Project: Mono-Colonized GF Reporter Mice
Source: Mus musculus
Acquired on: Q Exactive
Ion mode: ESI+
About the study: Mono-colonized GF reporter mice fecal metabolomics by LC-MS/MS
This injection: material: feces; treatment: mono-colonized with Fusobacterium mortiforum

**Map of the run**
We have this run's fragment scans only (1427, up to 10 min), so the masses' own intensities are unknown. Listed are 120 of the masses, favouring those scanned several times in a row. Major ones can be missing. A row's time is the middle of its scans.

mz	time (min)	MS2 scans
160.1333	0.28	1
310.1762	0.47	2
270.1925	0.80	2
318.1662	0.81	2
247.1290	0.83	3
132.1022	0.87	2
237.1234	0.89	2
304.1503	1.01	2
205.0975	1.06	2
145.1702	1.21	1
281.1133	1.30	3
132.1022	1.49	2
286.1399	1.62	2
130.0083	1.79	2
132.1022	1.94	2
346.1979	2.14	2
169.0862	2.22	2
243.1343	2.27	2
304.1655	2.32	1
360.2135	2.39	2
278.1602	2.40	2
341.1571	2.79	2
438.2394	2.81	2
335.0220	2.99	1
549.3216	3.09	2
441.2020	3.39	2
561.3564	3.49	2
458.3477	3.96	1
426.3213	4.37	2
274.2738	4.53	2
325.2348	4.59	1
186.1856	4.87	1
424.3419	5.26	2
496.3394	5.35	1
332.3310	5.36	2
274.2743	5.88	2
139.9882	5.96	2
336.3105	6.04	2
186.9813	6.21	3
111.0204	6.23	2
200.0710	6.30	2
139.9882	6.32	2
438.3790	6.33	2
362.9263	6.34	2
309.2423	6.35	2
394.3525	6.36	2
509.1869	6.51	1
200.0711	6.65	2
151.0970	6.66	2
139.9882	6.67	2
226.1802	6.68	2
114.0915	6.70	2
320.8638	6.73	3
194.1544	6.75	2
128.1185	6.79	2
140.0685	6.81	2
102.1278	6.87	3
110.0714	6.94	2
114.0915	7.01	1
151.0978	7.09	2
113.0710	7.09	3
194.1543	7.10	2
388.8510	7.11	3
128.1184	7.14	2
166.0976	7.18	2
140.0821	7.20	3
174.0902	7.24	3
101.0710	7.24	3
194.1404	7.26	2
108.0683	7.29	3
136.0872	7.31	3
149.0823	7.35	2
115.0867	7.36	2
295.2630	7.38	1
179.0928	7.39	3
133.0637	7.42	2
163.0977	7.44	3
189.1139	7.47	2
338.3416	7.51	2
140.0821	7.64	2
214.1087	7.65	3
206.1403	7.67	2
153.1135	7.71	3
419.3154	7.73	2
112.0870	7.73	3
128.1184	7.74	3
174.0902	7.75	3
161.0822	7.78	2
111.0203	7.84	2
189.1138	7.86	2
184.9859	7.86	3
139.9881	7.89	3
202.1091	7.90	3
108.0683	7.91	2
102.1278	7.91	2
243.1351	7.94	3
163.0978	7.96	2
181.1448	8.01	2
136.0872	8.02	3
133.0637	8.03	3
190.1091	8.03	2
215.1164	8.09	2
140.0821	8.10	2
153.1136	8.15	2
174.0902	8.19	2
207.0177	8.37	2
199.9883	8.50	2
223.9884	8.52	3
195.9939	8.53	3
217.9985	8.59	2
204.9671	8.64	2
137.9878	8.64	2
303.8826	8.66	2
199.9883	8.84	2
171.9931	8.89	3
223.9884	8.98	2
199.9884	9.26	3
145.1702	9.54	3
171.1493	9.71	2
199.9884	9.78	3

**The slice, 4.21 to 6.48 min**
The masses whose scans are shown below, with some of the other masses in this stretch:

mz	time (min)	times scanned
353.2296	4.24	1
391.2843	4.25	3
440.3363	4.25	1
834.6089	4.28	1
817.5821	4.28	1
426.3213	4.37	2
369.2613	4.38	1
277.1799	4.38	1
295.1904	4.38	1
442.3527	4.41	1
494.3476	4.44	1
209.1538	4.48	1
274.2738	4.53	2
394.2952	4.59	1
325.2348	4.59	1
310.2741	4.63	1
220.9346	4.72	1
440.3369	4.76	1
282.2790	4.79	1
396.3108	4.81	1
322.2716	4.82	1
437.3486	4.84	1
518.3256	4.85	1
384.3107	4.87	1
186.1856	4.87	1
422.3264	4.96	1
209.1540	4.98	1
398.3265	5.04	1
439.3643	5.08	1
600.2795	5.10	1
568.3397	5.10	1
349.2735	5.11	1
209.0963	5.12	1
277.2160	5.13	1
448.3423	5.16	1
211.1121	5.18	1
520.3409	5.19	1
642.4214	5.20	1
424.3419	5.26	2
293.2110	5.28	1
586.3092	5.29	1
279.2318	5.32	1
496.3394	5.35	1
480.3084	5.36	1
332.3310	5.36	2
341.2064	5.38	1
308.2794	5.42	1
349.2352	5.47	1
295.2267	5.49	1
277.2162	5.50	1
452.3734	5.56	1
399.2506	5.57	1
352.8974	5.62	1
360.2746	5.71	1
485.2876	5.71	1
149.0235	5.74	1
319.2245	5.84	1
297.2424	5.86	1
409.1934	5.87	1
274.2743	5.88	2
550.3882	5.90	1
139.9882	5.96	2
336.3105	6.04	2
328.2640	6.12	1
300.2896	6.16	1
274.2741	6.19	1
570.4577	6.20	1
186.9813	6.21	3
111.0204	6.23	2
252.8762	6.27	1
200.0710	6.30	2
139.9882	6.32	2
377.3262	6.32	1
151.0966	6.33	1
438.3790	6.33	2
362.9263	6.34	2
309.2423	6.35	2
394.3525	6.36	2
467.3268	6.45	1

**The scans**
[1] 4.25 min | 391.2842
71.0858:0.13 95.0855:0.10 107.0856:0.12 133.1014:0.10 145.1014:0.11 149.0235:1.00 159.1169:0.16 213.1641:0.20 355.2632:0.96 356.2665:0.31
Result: Composition C24H39O4+; not identified further. Estimated probability 1.00. Likely class: Steroids and steroid derivatives.
Assigned peaks: 355.2632: C24H35O2+ (2 H2O lost); 213.1641: C16H21+; 159.1169: C12H15+; 149.0235: C8H5O3+; 145.1014: C11H13+; 133.1014: C10H13+; 107.0856: C8H11+; 95.0855: C7H11+; 71.0858: C5H11+

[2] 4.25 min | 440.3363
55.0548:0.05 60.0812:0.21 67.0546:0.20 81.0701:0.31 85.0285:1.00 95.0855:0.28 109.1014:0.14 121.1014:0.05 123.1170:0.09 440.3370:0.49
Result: Level 3: CAR 18:2;O | C25H45NO5 | [M+H]+.
Assigned peaks: 440.3370: C25H46NO5+ (precursor); 123.1170: C9H15+; 121.1014: C9H13+; 109.1014: C8H13+; 95.0855: C7H11+; 85.0285: C4H5O2+; 81.0701: C6H9+; 67.0546: C5H7+; 60.0812: C3H10N+; 55.0548: C4H7+

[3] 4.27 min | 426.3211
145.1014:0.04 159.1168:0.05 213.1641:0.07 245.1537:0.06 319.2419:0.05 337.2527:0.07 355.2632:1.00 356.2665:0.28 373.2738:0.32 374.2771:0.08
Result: [M+NH4]+ of cholic acid (C24H40O5); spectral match. CC(CCC(=O)O)C1CCC2C3C(O)CC4CC(O)CCC4(C)C3CC(O)C12C. Belongs to Lipids and lipid-like molecules / Steroids and steroid derivatives.
Assigned peaks: 373.2738: C24H37O3+ (2 H2O + NH3 lost); 355.2632: C24H35O2+; 337.2527: C24H33O+; 213.1641: C16H21+; 159.1168: C12H15+; 145.1014: C11H13+

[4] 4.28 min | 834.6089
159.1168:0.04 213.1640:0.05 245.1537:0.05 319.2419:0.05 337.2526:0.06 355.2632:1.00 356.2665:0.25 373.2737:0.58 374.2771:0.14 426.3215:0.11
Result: Composition C48H84NO10+; not identified further. Estimated probability 0.95.
Assigned peaks: 426.3215: C24H44NO5+; 373.2737: C24H37O3+; 355.2632: C24H35O2+; 337.2526: C24H33O+; 319.2419: C24H31+; 245.1537: C16H21O2+; 213.1640: C16H21+; 159.1168: C12H15+

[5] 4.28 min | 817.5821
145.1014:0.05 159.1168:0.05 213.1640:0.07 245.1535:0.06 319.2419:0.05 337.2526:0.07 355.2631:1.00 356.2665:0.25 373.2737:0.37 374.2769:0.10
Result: Appears at about the same time as scan 3, and the two masses fit one molecule, C24H40O5, as [M+NH4]+ there and [2M+H]+ here. So this ion is probably C48H81O10+.
Assigned peaks: 373.2737: C24H37O3+; 355.2631: C24H35O2+; 337.2526: C24H33O+; 319.2419: C24H31+; 245.1535: C16H21O2+; 213.1640: C16H21+; 159.1168: C12H15+; 145.1014: C11H13+

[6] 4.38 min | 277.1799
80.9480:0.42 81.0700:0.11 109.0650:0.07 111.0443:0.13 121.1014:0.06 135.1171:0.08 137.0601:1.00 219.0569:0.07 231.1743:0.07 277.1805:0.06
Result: Composition C17H25O3+; not identified further. Estimated probability 1.00.
Ranked candidates for C17H24O3 [M+H]+: 0.23 shogaol, CCCCCC=CC(=O)CCc1ccc(O)c(OC)c1; 0.77 other
Assigned peaks: 277.1805: C17H25O3+ (precursor); 231.1743: C16H23O+ (CH2O2 lost); 137.0601: C8H9O2+; 135.1171: C10H15+; 121.1014: C9H13+; 111.0443: C6H7O2+; 109.0650: C7H9O+; 81.0700: C6H9+

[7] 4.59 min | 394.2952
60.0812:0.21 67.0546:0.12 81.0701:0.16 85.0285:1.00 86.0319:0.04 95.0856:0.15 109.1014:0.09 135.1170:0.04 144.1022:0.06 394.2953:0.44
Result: [M+H]+ of CAR 16:3, C23H39NO4 (rule-based lipid annotation).
Assigned peaks: 394.2953: C23H40NO4+ (precursor); 144.1022: C7H14NO2+; 135.1170: C10H15+; 109.1014: C8H13+; 95.0856: C7H11+; 85.0285: C4H5O2+; 81.0701: C6H9+; 67.0546: C5H7+; 60.0812: C3H10N+

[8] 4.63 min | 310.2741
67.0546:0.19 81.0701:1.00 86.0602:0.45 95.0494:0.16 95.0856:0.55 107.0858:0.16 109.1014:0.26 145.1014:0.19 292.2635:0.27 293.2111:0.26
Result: Composition C19H36NO2+; not identified further. Estimated probability 1.00.
Assigned peaks: 292.2635: C19H34NO+ (H2O lost); 145.1014: C11H13+; 109.1014: C8H13+; 107.0858: C8H11+; 95.0856: C7H11+; 95.0494: C6H7O+; 86.0602: C4H8NO+; 81.0701: C6H9+; 67.0546: C5H7+

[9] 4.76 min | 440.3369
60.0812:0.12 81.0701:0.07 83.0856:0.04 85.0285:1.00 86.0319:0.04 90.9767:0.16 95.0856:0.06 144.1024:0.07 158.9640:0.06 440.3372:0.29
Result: acylcarnitine; CAR 18:2;O; C25H45NO5; [M+H]+.
Assigned peaks: 440.3372: C25H46NO5+ (precursor); 144.1024: C7H14NO2+; 95.0856: C7H11+; 85.0285: C4H5O2+; 81.0701: C6H9+; 60.0812: C3H10N+

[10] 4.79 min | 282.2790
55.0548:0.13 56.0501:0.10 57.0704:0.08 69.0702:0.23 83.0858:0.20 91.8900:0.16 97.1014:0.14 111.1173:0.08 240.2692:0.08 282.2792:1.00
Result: Composition C18H36NO+; not identified further. Estimated probability 0.99.
Assigned peaks: 282.2792: C18H36NO+ (precursor); 240.2692: C16H34N+ (C2H2O lost); 111.1173: C8H15+; 97.1014: C7H13+; 83.0858: C6H11+; 69.0702: C5H9+; 57.0704: C4H9+; 56.0501: C3H6N+; 55.0548: C4H7+

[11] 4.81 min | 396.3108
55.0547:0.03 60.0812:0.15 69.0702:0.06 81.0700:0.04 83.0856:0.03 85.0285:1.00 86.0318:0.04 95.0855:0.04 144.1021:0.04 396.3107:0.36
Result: Composition C23H42NO4+; not identified further. Estimated probability 1.00. Likely class: Fatty Acyls.
Assigned peaks: 396.3107: C23H42NO4+ (precursor); 85.0285: C4H5O2+; 69.0702: C5H9+; 60.0812: C3H10N+

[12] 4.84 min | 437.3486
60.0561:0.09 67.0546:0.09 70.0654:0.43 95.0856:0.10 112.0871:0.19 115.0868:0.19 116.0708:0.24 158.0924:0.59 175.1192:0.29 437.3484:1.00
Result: Likely formula C24H44N4O3 ([M+H]+, ion C24H45N4O3+). Estimated probability 0.98. Likely class: Carboxylic acids and derivatives.
Assigned peaks: 437.3484: C24H45N4O3+ (precursor); 175.1192: C6H15N4O2+; 158.0924: C6H12N3O2+; 116.0708: C5H10NO2+; 115.0868: C5H11N2O+; 112.0871: C5H10N3+; 95.0856: C7H11+; 70.0654: C4H8N+; 67.0546: C5H7+

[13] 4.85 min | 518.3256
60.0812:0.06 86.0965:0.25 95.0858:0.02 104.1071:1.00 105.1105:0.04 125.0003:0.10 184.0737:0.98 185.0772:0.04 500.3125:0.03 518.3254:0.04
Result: Fragments are those of a lysophosphatidylcholine. Mass fits LPC 18:3, C26H48NO7P, as [M+H]+.
Assigned peaks: 518.3254: C26H49NO7P+ (precursor); 184.0737: C5H15NO4P+; 125.0003: C2H6O4P+; 104.1071: C5H14NO+; 86.0965: C5H12N+; 60.0812: C3H10N+

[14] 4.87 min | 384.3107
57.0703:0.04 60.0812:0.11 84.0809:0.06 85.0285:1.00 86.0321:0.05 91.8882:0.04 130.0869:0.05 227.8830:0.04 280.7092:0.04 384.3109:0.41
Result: Composition C22H42NO4+; not identified further. Estimated probability 0.98. Likely class: Fatty Acyls.
Assigned peaks: 384.3109: C22H42NO4+ (precursor); 130.0869: C6H12NO2+; 85.0285: C4H5O2+; 84.0809: C5H10N+; 60.0812: C3H10N+; 57.0703: C4H9+

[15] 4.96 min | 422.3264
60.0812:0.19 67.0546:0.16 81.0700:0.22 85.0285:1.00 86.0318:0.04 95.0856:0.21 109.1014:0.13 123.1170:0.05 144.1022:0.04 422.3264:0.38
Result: Fragments are those of a acylcarnitine. Mass fits CAR 18:3, C25H43NO4, as [M+H]+.
Assigned peaks: 422.3264: C25H44NO4+ (precursor); 144.1022: C7H14NO2+; 123.1170: C9H15+; 109.1014: C8H13+; 95.0856: C7H11+; 85.0285: C4H5O2+; 81.0700: C6H9+; 67.0546: C5H7+; 60.0812: C3H10N+

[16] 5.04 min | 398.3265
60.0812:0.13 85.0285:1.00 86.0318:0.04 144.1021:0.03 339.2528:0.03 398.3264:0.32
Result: Composition C23H44NO4+; not identified further. Estimated probability 1.00. Likely class: Fatty Acyls.
Assigned peaks: 398.3264: C23H44NO4+ (precursor); 85.0285: C4H5O2+; 60.0812: C3H10N+

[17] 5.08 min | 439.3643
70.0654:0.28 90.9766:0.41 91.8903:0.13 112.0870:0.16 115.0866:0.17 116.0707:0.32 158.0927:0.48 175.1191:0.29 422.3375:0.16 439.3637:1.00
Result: Likely formula C24H46N4O3 ([M+H]+, ion C24H47N4O3+). Estimated probability 0.94. Likely class: Carboxylic acids and derivatives.
Assigned peaks: 439.3637: C24H47N4O3+ (precursor); 422.3375: C24H44N3O3+ (NH3 lost); 175.1191: C6H15N4O2+; 158.0927: C6H12N3O2+; 116.0707: C5H10NO2+; 115.0866: C5H11N2O+; 112.0870: C5H10N3+; 70.0654: C4H8N+

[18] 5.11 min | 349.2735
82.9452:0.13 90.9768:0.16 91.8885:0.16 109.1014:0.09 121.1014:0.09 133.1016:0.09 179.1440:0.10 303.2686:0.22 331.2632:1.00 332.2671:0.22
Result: Composition C22H37O3+; not identified further. Estimated probability 1.00.
Assigned peaks: 331.2632: C22H35O2+ (H2O lost); 303.2686: C21H35O+ (CH2O2 lost); 179.1440: C12H19O+; 133.1016: C10H13+; 121.1014: C9H13+; 109.1014: C8H13+

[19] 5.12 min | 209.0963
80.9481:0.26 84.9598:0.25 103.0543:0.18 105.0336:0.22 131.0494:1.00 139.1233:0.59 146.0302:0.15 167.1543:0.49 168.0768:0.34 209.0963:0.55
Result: Likely formula C15H12O ([M+H]+, ion C15H13O+). Much of the strong signal is not assigned to this ion.

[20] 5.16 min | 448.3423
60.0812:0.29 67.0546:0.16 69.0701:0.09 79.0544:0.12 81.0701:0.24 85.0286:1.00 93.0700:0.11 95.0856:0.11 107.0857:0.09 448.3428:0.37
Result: C27H45NO4, seen as [M+H]+: CAR 20:4. (acylcarnitine).
Assigned peaks: 448.3428: C27H46NO4+ (precursor); 107.0857: C8H11+; 95.0856: C7H11+; 93.0700: C7H9+; 85.0286: C4H5O2+; 81.0701: C6H9+; 79.0544: C6H7+; 69.0701: C5H9+; 67.0546: C5H7+; 60.0812: C3H10N+

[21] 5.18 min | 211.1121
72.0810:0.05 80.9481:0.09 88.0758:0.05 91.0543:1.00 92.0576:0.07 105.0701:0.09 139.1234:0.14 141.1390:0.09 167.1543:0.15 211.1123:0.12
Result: Likely formula C15H14O ([M+H]+, ion C15H15O+). Estimated probability 0.89.
Ranked candidates: 0.11 Dihydrochalcone, O=C(CCc1ccccc1)c1ccccc1 as [M+H]+; 0.04 Nabumetone, COc1ccc2cc(CCC(C)=O)ccc2c1 as [M+H-H2O]+; 0.85 other
Assigned peaks: 211.1123: C15H15O+ (precursor); 105.0701: C8H9+; 91.0543: C7H7+

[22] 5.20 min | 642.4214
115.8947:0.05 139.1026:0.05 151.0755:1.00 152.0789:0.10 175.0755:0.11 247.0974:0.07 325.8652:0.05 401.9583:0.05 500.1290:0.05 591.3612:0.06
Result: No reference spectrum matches. Ranked ion formulas (unconfirmed): C34H60NO10+, score 0.13.

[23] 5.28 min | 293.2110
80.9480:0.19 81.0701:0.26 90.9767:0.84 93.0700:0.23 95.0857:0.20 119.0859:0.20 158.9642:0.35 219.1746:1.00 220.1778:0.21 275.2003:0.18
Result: Composition C18H29O3+; not identified further. Estimated probability 0.99.
Assigned peaks: 275.2003: C18H27O2+ (H2O lost); 219.1746: C15H23O+ (C3H6O2 lost); 119.0859: C9H11+; 95.0857: C7H11+; 93.0700: C7H9+; 81.0701: C6H9+

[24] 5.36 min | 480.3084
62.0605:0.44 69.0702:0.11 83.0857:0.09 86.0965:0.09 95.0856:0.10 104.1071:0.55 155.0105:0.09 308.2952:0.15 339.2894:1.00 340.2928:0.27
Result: Composition C23H47NO7P+; not identified further. Estimated probability 1.00. Likely class: Glycerophospholipids.
Assigned peaks: 339.2894: C21H39O3+; 308.2952: C20H38NO+; 155.0105: C3H8O5P+; 104.1071: C5H14NO+; 95.0856: C7H11+; 86.0965: C5H12N+; 83.0857: C6H11+; 69.0702: C5H9+; 62.0605: C2H8NO+

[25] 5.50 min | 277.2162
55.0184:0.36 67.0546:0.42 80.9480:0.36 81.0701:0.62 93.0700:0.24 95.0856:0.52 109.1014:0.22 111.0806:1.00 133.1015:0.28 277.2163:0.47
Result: Composition C18H29O2+; not identified further. Estimated probability 1.00.
Assigned peaks: 277.2163: C18H29O2+ (precursor); 133.1015: C10H13+; 111.0806: C7H11O+; 109.1014: C8H13+; 95.0856: C7H11+; 93.0700: C7H9+; 81.0701: C6H9+; 67.0546: C5H7+; 55.0184: C3H3O+

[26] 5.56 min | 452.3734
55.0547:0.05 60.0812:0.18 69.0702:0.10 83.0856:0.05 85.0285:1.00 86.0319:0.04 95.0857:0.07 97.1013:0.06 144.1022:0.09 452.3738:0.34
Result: Composition C27H50NO4+; not identified further. Estimated probability 1.00. Likely class: Fatty Acyls.
Assigned peaks: 452.3738: C27H50NO4+ (precursor); 144.1022: C7H14NO2+; 97.1013: C7H13+; 95.0857: C7H11+; 85.0285: C4H5O2+; 83.0856: C6H11+; 69.0702: C5H9+; 60.0812: C3H10N+; 55.0547: C4H7+

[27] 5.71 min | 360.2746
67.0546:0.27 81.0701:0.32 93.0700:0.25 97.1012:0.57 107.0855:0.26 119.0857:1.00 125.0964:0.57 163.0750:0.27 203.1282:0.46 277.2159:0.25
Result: Composition C19H38NO5+; not identified further. Estimated probability 0.93.
Assigned peaks: 277.2159: C18H29O2+; 203.1282: C10H19O4+; 163.0750: C10H11O2+; 125.0964: C8H13O+; 119.0857: C9H11+; 107.0855: C8H11+; 97.1012: C7H13+; 93.0700: C7H9+; 81.0701: C6H9+; 67.0546: C5H7+

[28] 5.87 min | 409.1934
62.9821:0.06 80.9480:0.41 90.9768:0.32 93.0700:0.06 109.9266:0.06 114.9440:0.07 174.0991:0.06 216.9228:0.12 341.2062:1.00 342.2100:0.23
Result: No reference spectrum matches. No confident formula. Low-mass fragments fit 93.0700 C7H9+.

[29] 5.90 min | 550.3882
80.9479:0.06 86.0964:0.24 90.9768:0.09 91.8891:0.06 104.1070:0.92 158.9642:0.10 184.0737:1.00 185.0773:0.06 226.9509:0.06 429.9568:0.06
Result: [M+H]+ of LPC 20:1, C28H56NO7P (rule-based lipid annotation).
Assigned peaks: 184.0737: C5H15NO4P+; 104.1070: C5H14NO+; 86.0964: C5H12N+

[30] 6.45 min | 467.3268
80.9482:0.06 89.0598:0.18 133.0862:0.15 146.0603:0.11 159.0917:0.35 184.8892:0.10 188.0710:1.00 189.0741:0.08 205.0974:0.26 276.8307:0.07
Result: Tentatively the lipid FA 18:2 amide of tryptophan (C29H42N2O3, [M+H]+). Estimated probability 0.62.
Assigned peaks: 205.0974: C11H13N2O2+; 188.0710: C11H10NO2+; 159.0917: C10H11N2+; 146.0603: C9H8NO+

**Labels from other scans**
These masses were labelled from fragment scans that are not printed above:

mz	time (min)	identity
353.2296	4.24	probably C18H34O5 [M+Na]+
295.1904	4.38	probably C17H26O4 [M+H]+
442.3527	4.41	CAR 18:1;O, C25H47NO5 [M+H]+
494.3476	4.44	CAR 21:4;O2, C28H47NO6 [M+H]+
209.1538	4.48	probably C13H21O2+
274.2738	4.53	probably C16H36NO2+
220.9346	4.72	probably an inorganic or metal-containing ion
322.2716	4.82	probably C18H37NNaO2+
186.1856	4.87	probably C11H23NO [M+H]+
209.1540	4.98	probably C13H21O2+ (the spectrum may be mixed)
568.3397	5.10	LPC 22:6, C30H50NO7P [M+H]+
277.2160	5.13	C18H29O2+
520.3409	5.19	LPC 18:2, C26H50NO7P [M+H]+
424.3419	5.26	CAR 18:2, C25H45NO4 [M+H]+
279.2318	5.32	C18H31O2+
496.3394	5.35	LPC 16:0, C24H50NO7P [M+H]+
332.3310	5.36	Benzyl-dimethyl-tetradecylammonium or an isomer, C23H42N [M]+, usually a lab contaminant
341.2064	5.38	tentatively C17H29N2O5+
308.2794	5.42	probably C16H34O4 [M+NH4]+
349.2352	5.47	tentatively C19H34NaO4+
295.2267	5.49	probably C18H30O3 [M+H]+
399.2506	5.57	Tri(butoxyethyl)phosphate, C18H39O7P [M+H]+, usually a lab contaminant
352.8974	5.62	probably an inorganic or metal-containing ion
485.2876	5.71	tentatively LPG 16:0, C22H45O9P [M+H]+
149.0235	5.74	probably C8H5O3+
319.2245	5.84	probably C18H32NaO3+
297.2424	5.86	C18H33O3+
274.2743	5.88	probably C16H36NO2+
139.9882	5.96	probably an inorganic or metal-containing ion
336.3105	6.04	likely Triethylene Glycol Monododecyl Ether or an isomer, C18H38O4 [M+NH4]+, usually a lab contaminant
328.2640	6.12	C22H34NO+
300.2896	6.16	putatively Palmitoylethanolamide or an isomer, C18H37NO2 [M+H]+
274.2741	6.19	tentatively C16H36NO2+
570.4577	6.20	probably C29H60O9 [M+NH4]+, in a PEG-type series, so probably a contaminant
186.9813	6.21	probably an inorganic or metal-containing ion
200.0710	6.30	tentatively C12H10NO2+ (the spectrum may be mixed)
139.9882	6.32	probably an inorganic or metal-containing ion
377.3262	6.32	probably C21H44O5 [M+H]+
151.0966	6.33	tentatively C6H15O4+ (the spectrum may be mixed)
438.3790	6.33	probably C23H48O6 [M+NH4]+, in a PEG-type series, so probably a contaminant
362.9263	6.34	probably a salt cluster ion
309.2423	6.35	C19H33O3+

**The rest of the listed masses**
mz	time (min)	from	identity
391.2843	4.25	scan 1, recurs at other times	C24H39O4+ (perhaps background, or a peak's tail)
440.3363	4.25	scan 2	CAR 18:2;O, C25H45NO5 [M+H]+
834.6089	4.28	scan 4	C48H84NO10+
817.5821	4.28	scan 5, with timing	probably [2M+H]+ of the molecule that gives 426.3213 (putatively cholic acid)
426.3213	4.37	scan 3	putatively cholic acid, C24H40O5 [M+NH4]+
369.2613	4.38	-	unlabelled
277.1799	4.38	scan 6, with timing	probably [M+H-H2O]+ of the molecule that gives 295.1904 (C17H26O4)
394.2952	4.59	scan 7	CAR 16:3, C23H39NO4 [M+H]+
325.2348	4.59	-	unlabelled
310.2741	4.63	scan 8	C19H36NO2+
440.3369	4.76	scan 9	CAR 18:2;O, C25H45NO5 [M+H]+
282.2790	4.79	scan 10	C18H36NO+
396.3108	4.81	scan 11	C23H42NO4+
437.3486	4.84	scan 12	probably C24H44N4O3 [M+H]+
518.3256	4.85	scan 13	LPC 18:3, C26H48NO7P [M+H]+
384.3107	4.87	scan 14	C22H42NO4+
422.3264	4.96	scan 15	CAR 18:3, C25H43NO4 [M+H]+
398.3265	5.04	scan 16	C23H44NO4+
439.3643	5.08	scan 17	probably C24H46N4O3 [M+H]+
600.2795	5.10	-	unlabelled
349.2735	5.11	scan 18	C22H37O3+
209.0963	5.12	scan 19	probably C15H12O [M+H]+ (the spectrum may be mixed)
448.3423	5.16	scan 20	putatively CAR 20:4, C27H45NO4 [M+H]+
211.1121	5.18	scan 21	probably C15H14O [M+H]+
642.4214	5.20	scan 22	unlabelled
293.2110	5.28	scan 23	C18H29O3+
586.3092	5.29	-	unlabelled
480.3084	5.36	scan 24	C23H47NO7P+
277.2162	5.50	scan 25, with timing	probably [M+H-H2O]+ of the molecule that gives 295.2267 (C18H30O3)
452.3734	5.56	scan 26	C27H50NO4+
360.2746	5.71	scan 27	C19H38NO5+
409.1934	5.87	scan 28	unlabelled
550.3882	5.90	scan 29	LPC 20:1, C28H56NO7P [M+H]+
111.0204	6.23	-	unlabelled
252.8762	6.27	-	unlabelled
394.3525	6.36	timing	probably [M+NH4]+ of the molecule that gives 377.3262 (C21H44O5)
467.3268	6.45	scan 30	tentatively FA 18:2 amide of tryptophan, C29H42N2O3 [M+H]+

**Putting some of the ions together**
- At 4.37 min, 2 masses probably come from one molecule, putatively cholic acid (C24H40O5): 426.3213 [M+NH4]+ and 817.5821 [2M+H]+.
- At 4.38 min, 2 masses probably come from one molecule, C17H26O4: 295.1904 [M+H]+ and 277.1799 [M+H-H2O]+.
- At 5.49 min, 2 masses probably come from one molecule, C18H30O3: 295.2267 [M+H]+ and 277.2162 [M+H-H2O]+.
- At 6.32 min, 2 masses probably come from one molecule, C21H44O5: 377.3262 [M+H]+ and 394.3525 [M+NH4]+.